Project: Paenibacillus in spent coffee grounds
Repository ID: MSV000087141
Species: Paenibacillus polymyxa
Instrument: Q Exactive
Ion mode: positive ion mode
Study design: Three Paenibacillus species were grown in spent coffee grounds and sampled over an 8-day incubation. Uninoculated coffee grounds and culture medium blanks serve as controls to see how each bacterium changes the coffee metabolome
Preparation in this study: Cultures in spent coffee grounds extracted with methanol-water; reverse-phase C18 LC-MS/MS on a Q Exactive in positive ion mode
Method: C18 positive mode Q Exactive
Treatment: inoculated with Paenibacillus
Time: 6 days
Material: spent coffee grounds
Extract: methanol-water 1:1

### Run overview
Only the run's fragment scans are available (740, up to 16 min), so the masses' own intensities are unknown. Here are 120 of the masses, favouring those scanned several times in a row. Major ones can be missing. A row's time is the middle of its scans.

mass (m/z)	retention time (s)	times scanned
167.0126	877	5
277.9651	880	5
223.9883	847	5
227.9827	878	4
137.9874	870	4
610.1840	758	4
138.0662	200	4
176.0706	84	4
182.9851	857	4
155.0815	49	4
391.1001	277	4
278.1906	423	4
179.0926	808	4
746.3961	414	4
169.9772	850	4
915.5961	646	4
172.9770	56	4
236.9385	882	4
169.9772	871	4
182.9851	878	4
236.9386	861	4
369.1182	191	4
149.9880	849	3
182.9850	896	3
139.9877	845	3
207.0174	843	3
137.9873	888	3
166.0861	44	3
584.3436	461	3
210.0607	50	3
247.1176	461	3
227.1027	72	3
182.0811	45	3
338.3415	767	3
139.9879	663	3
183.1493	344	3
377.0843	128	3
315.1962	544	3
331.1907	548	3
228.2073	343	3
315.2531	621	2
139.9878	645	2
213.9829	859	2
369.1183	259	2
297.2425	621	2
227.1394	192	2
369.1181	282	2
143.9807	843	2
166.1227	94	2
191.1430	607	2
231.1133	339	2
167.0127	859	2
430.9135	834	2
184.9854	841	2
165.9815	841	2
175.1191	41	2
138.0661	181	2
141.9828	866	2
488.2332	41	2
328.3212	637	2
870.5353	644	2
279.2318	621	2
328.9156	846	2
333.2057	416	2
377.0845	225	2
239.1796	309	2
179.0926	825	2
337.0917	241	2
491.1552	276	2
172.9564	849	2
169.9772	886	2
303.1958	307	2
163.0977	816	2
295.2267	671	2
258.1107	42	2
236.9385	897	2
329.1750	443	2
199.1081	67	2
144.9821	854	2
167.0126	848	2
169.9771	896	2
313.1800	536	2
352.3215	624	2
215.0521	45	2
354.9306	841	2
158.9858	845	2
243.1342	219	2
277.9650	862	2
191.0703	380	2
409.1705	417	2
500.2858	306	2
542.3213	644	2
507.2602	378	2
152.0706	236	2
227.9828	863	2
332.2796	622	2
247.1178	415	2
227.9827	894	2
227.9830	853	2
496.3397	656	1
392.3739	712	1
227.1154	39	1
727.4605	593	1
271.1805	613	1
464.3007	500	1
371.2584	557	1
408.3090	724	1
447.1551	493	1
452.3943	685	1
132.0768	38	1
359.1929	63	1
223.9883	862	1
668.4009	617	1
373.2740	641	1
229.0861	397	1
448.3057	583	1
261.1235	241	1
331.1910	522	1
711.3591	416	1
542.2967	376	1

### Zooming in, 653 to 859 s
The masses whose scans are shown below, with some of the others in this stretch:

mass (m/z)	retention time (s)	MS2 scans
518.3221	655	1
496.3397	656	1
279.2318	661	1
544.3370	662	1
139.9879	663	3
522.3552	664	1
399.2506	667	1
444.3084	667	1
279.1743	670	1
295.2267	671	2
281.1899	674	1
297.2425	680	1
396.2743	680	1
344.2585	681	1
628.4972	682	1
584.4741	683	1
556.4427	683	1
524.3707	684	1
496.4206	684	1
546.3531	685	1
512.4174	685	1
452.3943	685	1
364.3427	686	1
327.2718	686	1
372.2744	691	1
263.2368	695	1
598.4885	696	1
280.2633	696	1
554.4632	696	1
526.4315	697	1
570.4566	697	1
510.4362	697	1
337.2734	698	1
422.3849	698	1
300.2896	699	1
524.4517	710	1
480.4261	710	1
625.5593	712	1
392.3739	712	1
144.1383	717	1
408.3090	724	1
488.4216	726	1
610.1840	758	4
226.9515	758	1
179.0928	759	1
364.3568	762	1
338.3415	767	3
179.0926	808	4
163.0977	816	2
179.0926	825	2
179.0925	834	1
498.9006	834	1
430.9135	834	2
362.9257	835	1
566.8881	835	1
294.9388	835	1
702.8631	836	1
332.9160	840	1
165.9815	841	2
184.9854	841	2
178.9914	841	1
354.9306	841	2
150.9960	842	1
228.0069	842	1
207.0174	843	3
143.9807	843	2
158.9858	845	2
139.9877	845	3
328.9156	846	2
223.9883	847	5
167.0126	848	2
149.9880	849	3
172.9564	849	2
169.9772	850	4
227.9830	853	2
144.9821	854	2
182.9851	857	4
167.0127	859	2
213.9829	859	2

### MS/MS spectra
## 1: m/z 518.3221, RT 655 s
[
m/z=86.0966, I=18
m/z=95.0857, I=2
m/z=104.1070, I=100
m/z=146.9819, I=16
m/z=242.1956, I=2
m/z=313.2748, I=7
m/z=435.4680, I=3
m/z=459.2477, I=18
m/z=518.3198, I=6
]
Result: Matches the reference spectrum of LPC 16:0: C24H50NO7P, ion [M+Na]+. Compound class: lysophosphatidylcholine.

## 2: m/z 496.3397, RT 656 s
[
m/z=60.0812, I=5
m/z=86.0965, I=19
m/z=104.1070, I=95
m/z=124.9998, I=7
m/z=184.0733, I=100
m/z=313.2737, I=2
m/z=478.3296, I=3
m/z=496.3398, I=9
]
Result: Elutes with scan 1, and together they fit one molecule, C24H50NO7P, as [M+Na]+ there and [M+H]+ here. Peaks explained: 184.0733 C5H15NO4P+, 104.1070 C5H14NO+, 86.0965 C5H12N+. Fragments are those of a lysophosphatidylcholine. Mass fits LPC 16:0, C24H50NO7P, as [M+H]+.

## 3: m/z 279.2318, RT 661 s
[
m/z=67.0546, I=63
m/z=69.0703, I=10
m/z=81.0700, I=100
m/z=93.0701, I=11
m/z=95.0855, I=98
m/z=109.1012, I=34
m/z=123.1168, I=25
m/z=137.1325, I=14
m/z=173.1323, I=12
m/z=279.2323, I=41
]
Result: The ion is C18H31O2+. Likely class: Fatty Acyls.

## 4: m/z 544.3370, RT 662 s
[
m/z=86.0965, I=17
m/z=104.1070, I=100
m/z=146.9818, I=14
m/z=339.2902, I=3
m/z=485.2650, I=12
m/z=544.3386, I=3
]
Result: C26H52NO7P, seen as [M+Na]+: LPC 18:1. Double-bond position and branching are not determined. Compound class: lysophosphatidylcholine.

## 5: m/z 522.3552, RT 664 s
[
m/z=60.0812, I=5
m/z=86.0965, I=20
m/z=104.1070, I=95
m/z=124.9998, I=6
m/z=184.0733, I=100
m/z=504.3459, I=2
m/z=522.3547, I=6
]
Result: Appears at about the same time as scan 4, and the two masses fit one molecule, C26H52NO7P, as [M+Na]+ there and [M+H]+ here. Peaks explained: 184.0733 C5H15NO4P+, 104.1070 C5H14NO+, 86.0965 C5H12N+. Lipid: LPC 18:1 (C26H52NO7P, [M+H]+). The chain is known only by its carbons and double bonds.

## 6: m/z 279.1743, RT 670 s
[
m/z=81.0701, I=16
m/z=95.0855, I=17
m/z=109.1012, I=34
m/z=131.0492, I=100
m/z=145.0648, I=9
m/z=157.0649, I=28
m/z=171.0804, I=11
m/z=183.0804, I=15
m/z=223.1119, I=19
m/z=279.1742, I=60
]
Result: Assigned ions: 131.0492 C9H7O+, 109.1012 C8H13+. The ion is C20H23O+.

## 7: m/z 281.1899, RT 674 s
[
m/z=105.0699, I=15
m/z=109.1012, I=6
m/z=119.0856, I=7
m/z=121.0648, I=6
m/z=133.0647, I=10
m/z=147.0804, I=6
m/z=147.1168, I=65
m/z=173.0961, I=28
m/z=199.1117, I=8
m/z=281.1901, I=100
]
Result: The ion is C20H25O+.

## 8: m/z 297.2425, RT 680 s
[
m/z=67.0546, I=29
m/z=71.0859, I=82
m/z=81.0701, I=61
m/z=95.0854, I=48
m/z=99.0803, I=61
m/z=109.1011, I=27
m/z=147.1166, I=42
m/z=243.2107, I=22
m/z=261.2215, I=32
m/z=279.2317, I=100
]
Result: The ion is C18H33O3+.

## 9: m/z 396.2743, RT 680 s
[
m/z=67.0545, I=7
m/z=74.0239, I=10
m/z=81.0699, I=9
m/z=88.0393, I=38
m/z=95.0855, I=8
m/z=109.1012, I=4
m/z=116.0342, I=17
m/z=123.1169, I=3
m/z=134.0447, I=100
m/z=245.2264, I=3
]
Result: Ion C22H38NO5+, likely [M+H]+ of C22H37NO5; structure open. Likely class: Carboxylic acids and derivatives.

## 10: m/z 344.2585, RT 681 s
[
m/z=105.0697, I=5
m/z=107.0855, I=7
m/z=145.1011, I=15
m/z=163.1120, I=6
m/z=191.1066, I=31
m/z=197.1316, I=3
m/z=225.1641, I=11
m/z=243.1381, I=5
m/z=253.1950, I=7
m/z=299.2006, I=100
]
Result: Peaks explained: 299.2006 C20H27O2+, 191.1066 C12H15O2+, 145.1011 C11H13+. The ion is C22H34NO2+.

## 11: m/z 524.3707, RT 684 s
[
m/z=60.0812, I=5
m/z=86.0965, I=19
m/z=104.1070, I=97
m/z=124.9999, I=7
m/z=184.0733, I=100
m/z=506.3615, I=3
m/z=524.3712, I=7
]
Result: Fragments are those of a lysophosphatidylcholine. Mass fits LPC 18:0, C26H54NO7P, as [M+H]+.

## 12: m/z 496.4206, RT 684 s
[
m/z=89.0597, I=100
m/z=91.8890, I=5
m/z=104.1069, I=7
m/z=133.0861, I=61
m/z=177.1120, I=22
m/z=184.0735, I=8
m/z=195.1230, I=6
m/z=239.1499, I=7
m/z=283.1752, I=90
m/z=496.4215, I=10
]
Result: Ion C26H58NO7+, likely [M+NH4]+ of C26H54O7; structure open. Likely class: Organooxygen compounds.

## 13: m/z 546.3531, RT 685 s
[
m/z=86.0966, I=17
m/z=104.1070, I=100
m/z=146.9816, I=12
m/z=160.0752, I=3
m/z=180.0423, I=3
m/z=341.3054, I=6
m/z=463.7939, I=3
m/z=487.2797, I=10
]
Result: Appears at about the same time as scan 11, and together they fit one molecule, C26H54NO7P, as [M+H]+ there and [M+Na]+ here. Assigned product ions: 146.9816 C2H5NaO4P+, 104.1070 C5H14NO+, 86.0966 C5H12N+. LPC 18:0, C26H54NO7P, [M+Na]+ (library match). The spectrum gives chain length, not branching or attachment site. Compound class: lysophosphatidylcholine.

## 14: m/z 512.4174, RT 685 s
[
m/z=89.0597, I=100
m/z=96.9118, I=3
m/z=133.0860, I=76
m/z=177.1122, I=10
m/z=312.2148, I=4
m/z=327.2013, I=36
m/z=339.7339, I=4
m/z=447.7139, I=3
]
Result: Ion C26H58NO8+, likely [M+NH4]+ of C26H54O8; structure open. Likely class: Organooxygen compounds.

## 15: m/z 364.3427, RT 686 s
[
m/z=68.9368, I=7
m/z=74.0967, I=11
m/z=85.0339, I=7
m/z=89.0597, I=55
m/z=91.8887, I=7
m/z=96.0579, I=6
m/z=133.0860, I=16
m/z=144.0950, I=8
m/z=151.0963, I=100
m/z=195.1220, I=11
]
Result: Ion C20H46NO4+, likely [M+NH4]+ of C20H42O4; structure open.
Structure candidates for C20H42O4 [M+NH4]+, most likely first: 2-[2-(2-tetradecoxyethoxy)ethoxy]ethanol, CCCCCCCCCCCCCCOCCOCCOCCO (0.51); 2-[2-(2-tetradecan-2-yloxyethoxy)ethoxy]ethanol, CCCCCCCCCCCCC(C)OCCOCCOCCO (0.05); something else (0.44)

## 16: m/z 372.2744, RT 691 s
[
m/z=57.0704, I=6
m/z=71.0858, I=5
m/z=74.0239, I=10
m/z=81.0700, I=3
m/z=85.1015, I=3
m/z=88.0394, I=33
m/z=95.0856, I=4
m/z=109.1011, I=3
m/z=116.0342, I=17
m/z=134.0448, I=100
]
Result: Peaks explained: 134.0448 C4H8NO4+, 116.0342 C4H6NO3+, 95.0856 C7H11+, 88.0394 C3H6NO2+. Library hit: CCCCCCCCCCCCCCCC(=O)NC(CC(=O)O)C(=O)O; C20H37NO5; [M+H]+. The spectrum does not place double bonds or branches.

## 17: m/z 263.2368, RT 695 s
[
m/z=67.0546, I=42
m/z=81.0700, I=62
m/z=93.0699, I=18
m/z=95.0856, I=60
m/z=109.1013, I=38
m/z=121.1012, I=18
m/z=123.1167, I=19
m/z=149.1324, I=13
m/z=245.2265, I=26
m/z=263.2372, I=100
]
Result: Fragment formulas: 95.0856 C7H11+, 81.0700 C6H9+, 67.0546 C5H7+. The ion is C18H31O+. Likely class: Fatty Acyls.

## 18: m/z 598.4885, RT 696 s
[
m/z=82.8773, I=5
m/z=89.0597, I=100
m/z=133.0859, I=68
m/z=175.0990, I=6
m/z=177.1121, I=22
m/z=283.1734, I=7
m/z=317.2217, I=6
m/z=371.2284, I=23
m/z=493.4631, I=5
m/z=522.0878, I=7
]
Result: Ion C31H68NO9+, likely [M+NH4]+ of C31H64O9; structure open.
Structure candidates for C31H64O9 [M+NH4]+, most likely first: CCCCCCCCCCCCCCCOCCOCCOCCOCCOCCOCCOCCOCCO (0.26); CCCCCCCCCCCCCC(C)OCCOCCOCCOCCOCCOCCOCCOCCO (in silico) (0.05); CC(C)CCCC(C)CCCC(C)CCOCCOCCOCCOCCOCCOCCOCCOCCO (0.04); something else (0.65)

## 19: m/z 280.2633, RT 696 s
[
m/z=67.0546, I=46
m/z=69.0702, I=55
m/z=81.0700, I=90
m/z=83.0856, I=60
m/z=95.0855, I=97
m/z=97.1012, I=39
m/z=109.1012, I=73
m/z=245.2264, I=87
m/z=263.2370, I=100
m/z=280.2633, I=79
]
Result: Neutral losses: NH3 to 263.2370, H2O + NH3 to 245.2264. Assigned product ions: 263.2370 C18H31O+, 95.0855 C7H11+, 81.0700 C6H9+. Probably FA 18:2 amide, C18H33NO, as [M+H]+.

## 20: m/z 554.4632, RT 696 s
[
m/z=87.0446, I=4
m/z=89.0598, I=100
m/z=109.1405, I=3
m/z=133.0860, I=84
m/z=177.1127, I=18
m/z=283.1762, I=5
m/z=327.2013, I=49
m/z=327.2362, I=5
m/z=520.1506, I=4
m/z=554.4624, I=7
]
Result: Ion C29H64NO8+, likely [M+NH4]+ of C29H60O8; structure open.
Structure candidates for C29H60O8 [M+NH4]+, most likely first: CCCCCCCCCCCCCCCOCCOCCOCCOCCOCCOCCOCCO (0.24); CCCCCCCCCCCCCC(C)OCCOCCOCCOCCOCCOCCOCCO (in silico) (0.06); something else (0.70)

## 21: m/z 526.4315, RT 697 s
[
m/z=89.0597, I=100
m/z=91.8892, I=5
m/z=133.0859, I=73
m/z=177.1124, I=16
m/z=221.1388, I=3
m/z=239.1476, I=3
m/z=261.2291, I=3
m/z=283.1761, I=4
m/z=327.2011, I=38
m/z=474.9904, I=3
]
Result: Ion C27H60NO8+, likely [M+NH4]+ of C27H56O8; structure open. Likely class: Organooxygen compounds.
Structure candidates for C27H56O8 [M+NH4]+, most likely first: CCCCCCCCCCCCCOCCOCCOCCOCCOCCOCCOCCO (0.19); CCCCCCCCCCCC(C)OCCOCCOCCOCCOCCOCCOCCO (in silico) (0.10); something else (0.71)

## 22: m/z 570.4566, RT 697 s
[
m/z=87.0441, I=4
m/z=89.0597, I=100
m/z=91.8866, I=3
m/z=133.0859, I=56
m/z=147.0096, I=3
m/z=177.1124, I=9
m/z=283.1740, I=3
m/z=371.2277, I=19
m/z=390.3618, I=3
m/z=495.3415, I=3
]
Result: Ion C29H64NO9+, likely [M+NH4]+ of C29H60O9; structure open. Likely class: Organooxygen compounds.
Structure candidates for C29H60O9 [M+NH4]+, most likely first: CCCCCCCCCCCC(C)OCCOCCOCCOCCOCCOCCOCCOCCO (0.26); CCCCCCCCCCCCCOCCOCCOCCOCCOCCOCCOCCOCCO (0.14); CCCCCCCCCCC(CC)OCCOCCOCCOCCOCCOCCOCCOCCO (in silico) (0.04); CCCCCCC(CCCCCC)OCCOCCOCCOCCOCCOCCOCCOCCO (in silico) (0.03); something else (0.53)

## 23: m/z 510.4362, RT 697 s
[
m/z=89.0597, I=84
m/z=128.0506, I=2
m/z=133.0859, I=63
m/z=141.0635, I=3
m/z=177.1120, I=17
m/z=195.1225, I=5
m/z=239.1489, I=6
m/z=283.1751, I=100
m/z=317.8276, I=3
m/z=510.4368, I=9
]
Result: Ion C27H60NO7+, likely [M+NH4]+ of C27H56O7; structure open.
Structure candidates for C27H56O7 [M+NH4]+, most likely first: CCCCCCCCCCCCCCCOCCOCCOCCOCCOCCOCCO (0.36); CCCCCCCCCCCCCC(C)OCCOCCOCCOCCOCCOCCO (in silico) (0.07); something else (0.57)

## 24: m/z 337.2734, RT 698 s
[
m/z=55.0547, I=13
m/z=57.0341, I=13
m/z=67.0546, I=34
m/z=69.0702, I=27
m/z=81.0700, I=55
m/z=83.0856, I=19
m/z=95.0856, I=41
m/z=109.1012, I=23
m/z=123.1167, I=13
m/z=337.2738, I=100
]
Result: The ion is C21H37O3+.

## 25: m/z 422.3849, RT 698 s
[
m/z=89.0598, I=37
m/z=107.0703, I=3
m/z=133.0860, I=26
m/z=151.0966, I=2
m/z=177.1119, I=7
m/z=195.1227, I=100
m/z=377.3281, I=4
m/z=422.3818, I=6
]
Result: Ion C23H52NO5+, likely [M+NH4]+ of C23H48O5; structure open.
Structure candidates for C23H48O5 [M+NH4]+, most likely first: 2-[2-[2-(2-pentadecoxyethoxy)ethoxy]ethoxy]ethanol, CCCCCCCCCCCCCCCOCCOCCOCCOCCO (0.48); something else (0.52)

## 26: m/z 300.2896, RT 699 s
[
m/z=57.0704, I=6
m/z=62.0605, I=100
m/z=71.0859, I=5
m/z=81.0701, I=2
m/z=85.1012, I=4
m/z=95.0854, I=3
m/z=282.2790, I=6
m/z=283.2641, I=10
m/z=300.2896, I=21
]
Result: Fragments: 283.2641 C18H35O2+, 62.0605 C2H8NO+, 57.0704 C4H9+. Neutral formula C18H37NO2 ([M+H]+); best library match Palmitoylethanolamide, SMILES CCCCCCCCCCCCCCCC(=O)NCCO. Branching and double-bond position are not determined by this spectrum. Belongs to Organic acids and derivatives / Carboximidic acids and derivatives.

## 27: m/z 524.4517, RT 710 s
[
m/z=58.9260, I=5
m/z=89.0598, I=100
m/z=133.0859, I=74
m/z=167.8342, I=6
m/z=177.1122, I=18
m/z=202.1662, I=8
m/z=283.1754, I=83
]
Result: Ion C28H62NO7+, likely [M+NH4]+ of C28H58O7; structure open.
Structure candidates for C28H58O7 [M+NH4]+, most likely first: CCCCCCCCCCCCCCCCOCCOCCOCCOCCOCCOCCO (0.45); CCCCCCCCCCCCCCC(C)OCCOCCOCCOCCOCCOCCO (in silico) (0.04); something else (0.51)

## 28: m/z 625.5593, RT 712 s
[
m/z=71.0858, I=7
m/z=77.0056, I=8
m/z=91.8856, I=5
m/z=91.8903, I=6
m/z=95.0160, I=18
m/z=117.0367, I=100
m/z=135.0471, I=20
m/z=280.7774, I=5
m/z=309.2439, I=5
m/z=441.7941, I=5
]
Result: Low-mass fragments fit 71.0858 C5H11+.

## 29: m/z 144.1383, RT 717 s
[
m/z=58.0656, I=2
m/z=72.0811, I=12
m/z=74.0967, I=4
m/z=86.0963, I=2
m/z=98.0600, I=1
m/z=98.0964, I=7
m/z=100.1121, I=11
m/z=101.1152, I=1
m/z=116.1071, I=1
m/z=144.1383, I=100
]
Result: Ion C8H18NO+, likely [M+H]+ of C8H17NO; structure open.
Structure candidates for C8H17NO [M+H]+, most likely first: 3-(diethylamino)butan-2-one, CCN(CC)C(C)C(C)=O (0.26); something else (0.74)

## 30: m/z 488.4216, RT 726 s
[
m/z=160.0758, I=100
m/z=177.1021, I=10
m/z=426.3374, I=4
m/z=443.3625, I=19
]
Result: Assigned product ions: 443.3625 C28H47N2O2+, 177.1021 C10H13N2O+, 160.0758 C10H10NO+. Likely N-arachinoyl-5-hydroxytryptamide, CCCCCCCCCCCCCCCCCCCC(=O)NCCc1c[nH]c2ccc(O)cc12 or a close isomer (C30H50N2O2, [M+NH4]+). Likely class: Indoles and derivatives.

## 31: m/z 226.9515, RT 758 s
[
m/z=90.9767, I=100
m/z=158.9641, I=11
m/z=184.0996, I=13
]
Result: Likely salt cluster ion.

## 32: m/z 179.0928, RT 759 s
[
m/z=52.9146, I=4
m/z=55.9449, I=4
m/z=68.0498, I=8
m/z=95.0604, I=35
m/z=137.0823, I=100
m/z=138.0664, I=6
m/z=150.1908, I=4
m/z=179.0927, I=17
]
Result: Neutral losses: C2H2O to 137.0823. Fragments: 138.0664 C6H8N3O+, 137.0823 C6H9N4+, 95.0604 C5H7N2+, 68.0498 C4H6N+. Ion C8H11N4O+, likely [M+H]+ of C8H10N4O; structure open.

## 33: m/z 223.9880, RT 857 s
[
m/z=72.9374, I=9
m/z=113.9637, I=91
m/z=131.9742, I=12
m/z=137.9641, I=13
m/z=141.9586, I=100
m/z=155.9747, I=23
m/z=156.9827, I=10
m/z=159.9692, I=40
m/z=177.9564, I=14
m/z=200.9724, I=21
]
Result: Likely inorganic or metal-containing ion.

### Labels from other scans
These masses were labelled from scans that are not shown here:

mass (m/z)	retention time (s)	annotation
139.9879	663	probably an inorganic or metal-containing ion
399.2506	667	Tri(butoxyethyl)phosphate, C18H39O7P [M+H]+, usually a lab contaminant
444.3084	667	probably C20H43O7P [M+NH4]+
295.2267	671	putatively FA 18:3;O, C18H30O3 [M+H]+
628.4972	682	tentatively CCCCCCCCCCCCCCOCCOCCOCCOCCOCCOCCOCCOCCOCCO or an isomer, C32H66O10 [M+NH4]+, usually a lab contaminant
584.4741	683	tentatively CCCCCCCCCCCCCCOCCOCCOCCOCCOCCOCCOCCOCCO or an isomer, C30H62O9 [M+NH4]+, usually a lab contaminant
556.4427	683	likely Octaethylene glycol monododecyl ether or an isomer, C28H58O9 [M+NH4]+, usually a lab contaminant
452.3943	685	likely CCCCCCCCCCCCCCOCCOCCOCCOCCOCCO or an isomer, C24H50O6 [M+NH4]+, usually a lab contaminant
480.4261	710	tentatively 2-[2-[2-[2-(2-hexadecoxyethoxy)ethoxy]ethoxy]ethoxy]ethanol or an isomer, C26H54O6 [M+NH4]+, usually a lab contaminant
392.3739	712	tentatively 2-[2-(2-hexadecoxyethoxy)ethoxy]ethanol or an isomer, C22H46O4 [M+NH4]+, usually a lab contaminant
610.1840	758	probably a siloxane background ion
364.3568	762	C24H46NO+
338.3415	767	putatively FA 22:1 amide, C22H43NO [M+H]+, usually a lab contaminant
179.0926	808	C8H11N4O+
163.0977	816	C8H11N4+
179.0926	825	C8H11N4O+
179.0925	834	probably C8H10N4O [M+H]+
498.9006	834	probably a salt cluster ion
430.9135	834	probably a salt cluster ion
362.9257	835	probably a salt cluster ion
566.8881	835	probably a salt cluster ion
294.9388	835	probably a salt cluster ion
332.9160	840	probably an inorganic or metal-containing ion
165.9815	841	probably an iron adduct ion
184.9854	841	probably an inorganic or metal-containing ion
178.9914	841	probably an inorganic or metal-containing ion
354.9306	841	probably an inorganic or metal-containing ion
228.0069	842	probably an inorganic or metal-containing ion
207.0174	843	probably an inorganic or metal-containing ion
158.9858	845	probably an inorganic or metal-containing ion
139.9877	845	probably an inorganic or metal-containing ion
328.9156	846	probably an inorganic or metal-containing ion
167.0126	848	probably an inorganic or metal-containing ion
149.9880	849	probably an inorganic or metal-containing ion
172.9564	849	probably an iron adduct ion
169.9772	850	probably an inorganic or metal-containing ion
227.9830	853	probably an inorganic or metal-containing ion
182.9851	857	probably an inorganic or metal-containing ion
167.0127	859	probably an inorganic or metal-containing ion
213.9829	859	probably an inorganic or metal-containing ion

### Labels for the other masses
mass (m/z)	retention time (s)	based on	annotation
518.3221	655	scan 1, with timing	probably [M+Na]+ of the molecule that gives 496.3397 (LPC 16:0)
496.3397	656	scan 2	LPC 16:0, C24H50NO7P [M+H]+
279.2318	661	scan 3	C18H31O2+
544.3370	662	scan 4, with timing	probably [M+Na]+ of the molecule that gives 522.3552 (LPC 18:1)
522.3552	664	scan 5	LPC 18:1, C26H52NO7P [M+H]+
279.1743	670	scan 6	C20H23O+
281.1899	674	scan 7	C20H25O+
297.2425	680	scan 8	C18H33O3+
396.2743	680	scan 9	probably C22H37NO5 [M+H]+
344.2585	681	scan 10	C22H34NO2+
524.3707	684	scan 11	LPC 18:0, C26H54NO7P [M+H]+
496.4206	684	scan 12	probably C26H54O7 [M+NH4]+, in a PEG-type series, so probably a contaminant
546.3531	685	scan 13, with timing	probably [M+Na]+ of the molecule that gives 524.3707 (LPC 18:0)
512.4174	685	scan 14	probably C26H54O8 [M+NH4]+
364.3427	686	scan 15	probably C20H42O4 [M+NH4]+, in a PEG-type series, so probably a contaminant
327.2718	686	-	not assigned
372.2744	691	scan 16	putatively CCCCCCCCCCCCCCCC(=O)NC(CC(=O)O)C(=O)O or an isomer, C20H37NO5 [M+H]+
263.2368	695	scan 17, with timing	probably [M+H-NH3]+ of the molecule that gives 280.2633 (likely FA 18:2 amide)
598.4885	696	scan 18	probably C31H64O9 [M+NH4]+, in a PEG-type series, so probably a contaminant
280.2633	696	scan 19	likely FA 18:2 amide, C18H33NO [M+H]+
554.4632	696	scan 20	probably C29H60O8 [M+NH4]+, in a PEG-type series, so probably a contaminant
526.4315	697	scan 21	probably C27H56O8 [M+NH4]+
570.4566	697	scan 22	probably C29H60O9 [M+NH4]+
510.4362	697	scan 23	probably C27H56O7 [M+NH4]+, in a PEG-type series, so probably a contaminant
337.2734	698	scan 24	C21H37O3+
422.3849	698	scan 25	probably C23H48O5 [M+NH4]+, in a PEG-type series, so probably a contaminant
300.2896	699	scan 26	putatively Palmitoylethanolamide or an isomer, C18H37NO2 [M+H]+
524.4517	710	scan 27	probably C28H58O7 [M+NH4]+
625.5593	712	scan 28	not assigned
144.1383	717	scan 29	probably C8H17NO [M+H]+
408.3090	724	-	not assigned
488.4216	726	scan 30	likely N-arachinoyl-5-hydroxytryptamide or an isomer, C30H50N2O2 [M+NH4]+
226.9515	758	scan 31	probably a salt cluster ion
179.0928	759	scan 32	probably C8H10N4O [M+H]+
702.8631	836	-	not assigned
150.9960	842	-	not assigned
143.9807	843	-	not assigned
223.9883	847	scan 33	probably an inorganic or metal-containing ion
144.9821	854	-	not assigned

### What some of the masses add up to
- At 656 s, 2 masses probably come from one molecule, LPC 16:0 (C24H50NO7P): 496.3397 [M+H]+ and 518.3221 [M+Na]+.
- At 664 s, 2 masses probably come from one molecule, LPC 18:1 (C26H52NO7P): 522.3552 [M+H]+ and 544.3370 [M+Na]+.
- At 684 s, 2 masses probably come from one molecule, LPC 18:0 (C26H54NO7P): 524.3707 [M+H]+ and 546.3531 [M+Na]+.
- At 696 s, 2 masses probably come from one molecule, likely FA 18:2 amide (C18H33NO): 280.2633 [M+H]+ and 263.2368 [M+H-NH3]+.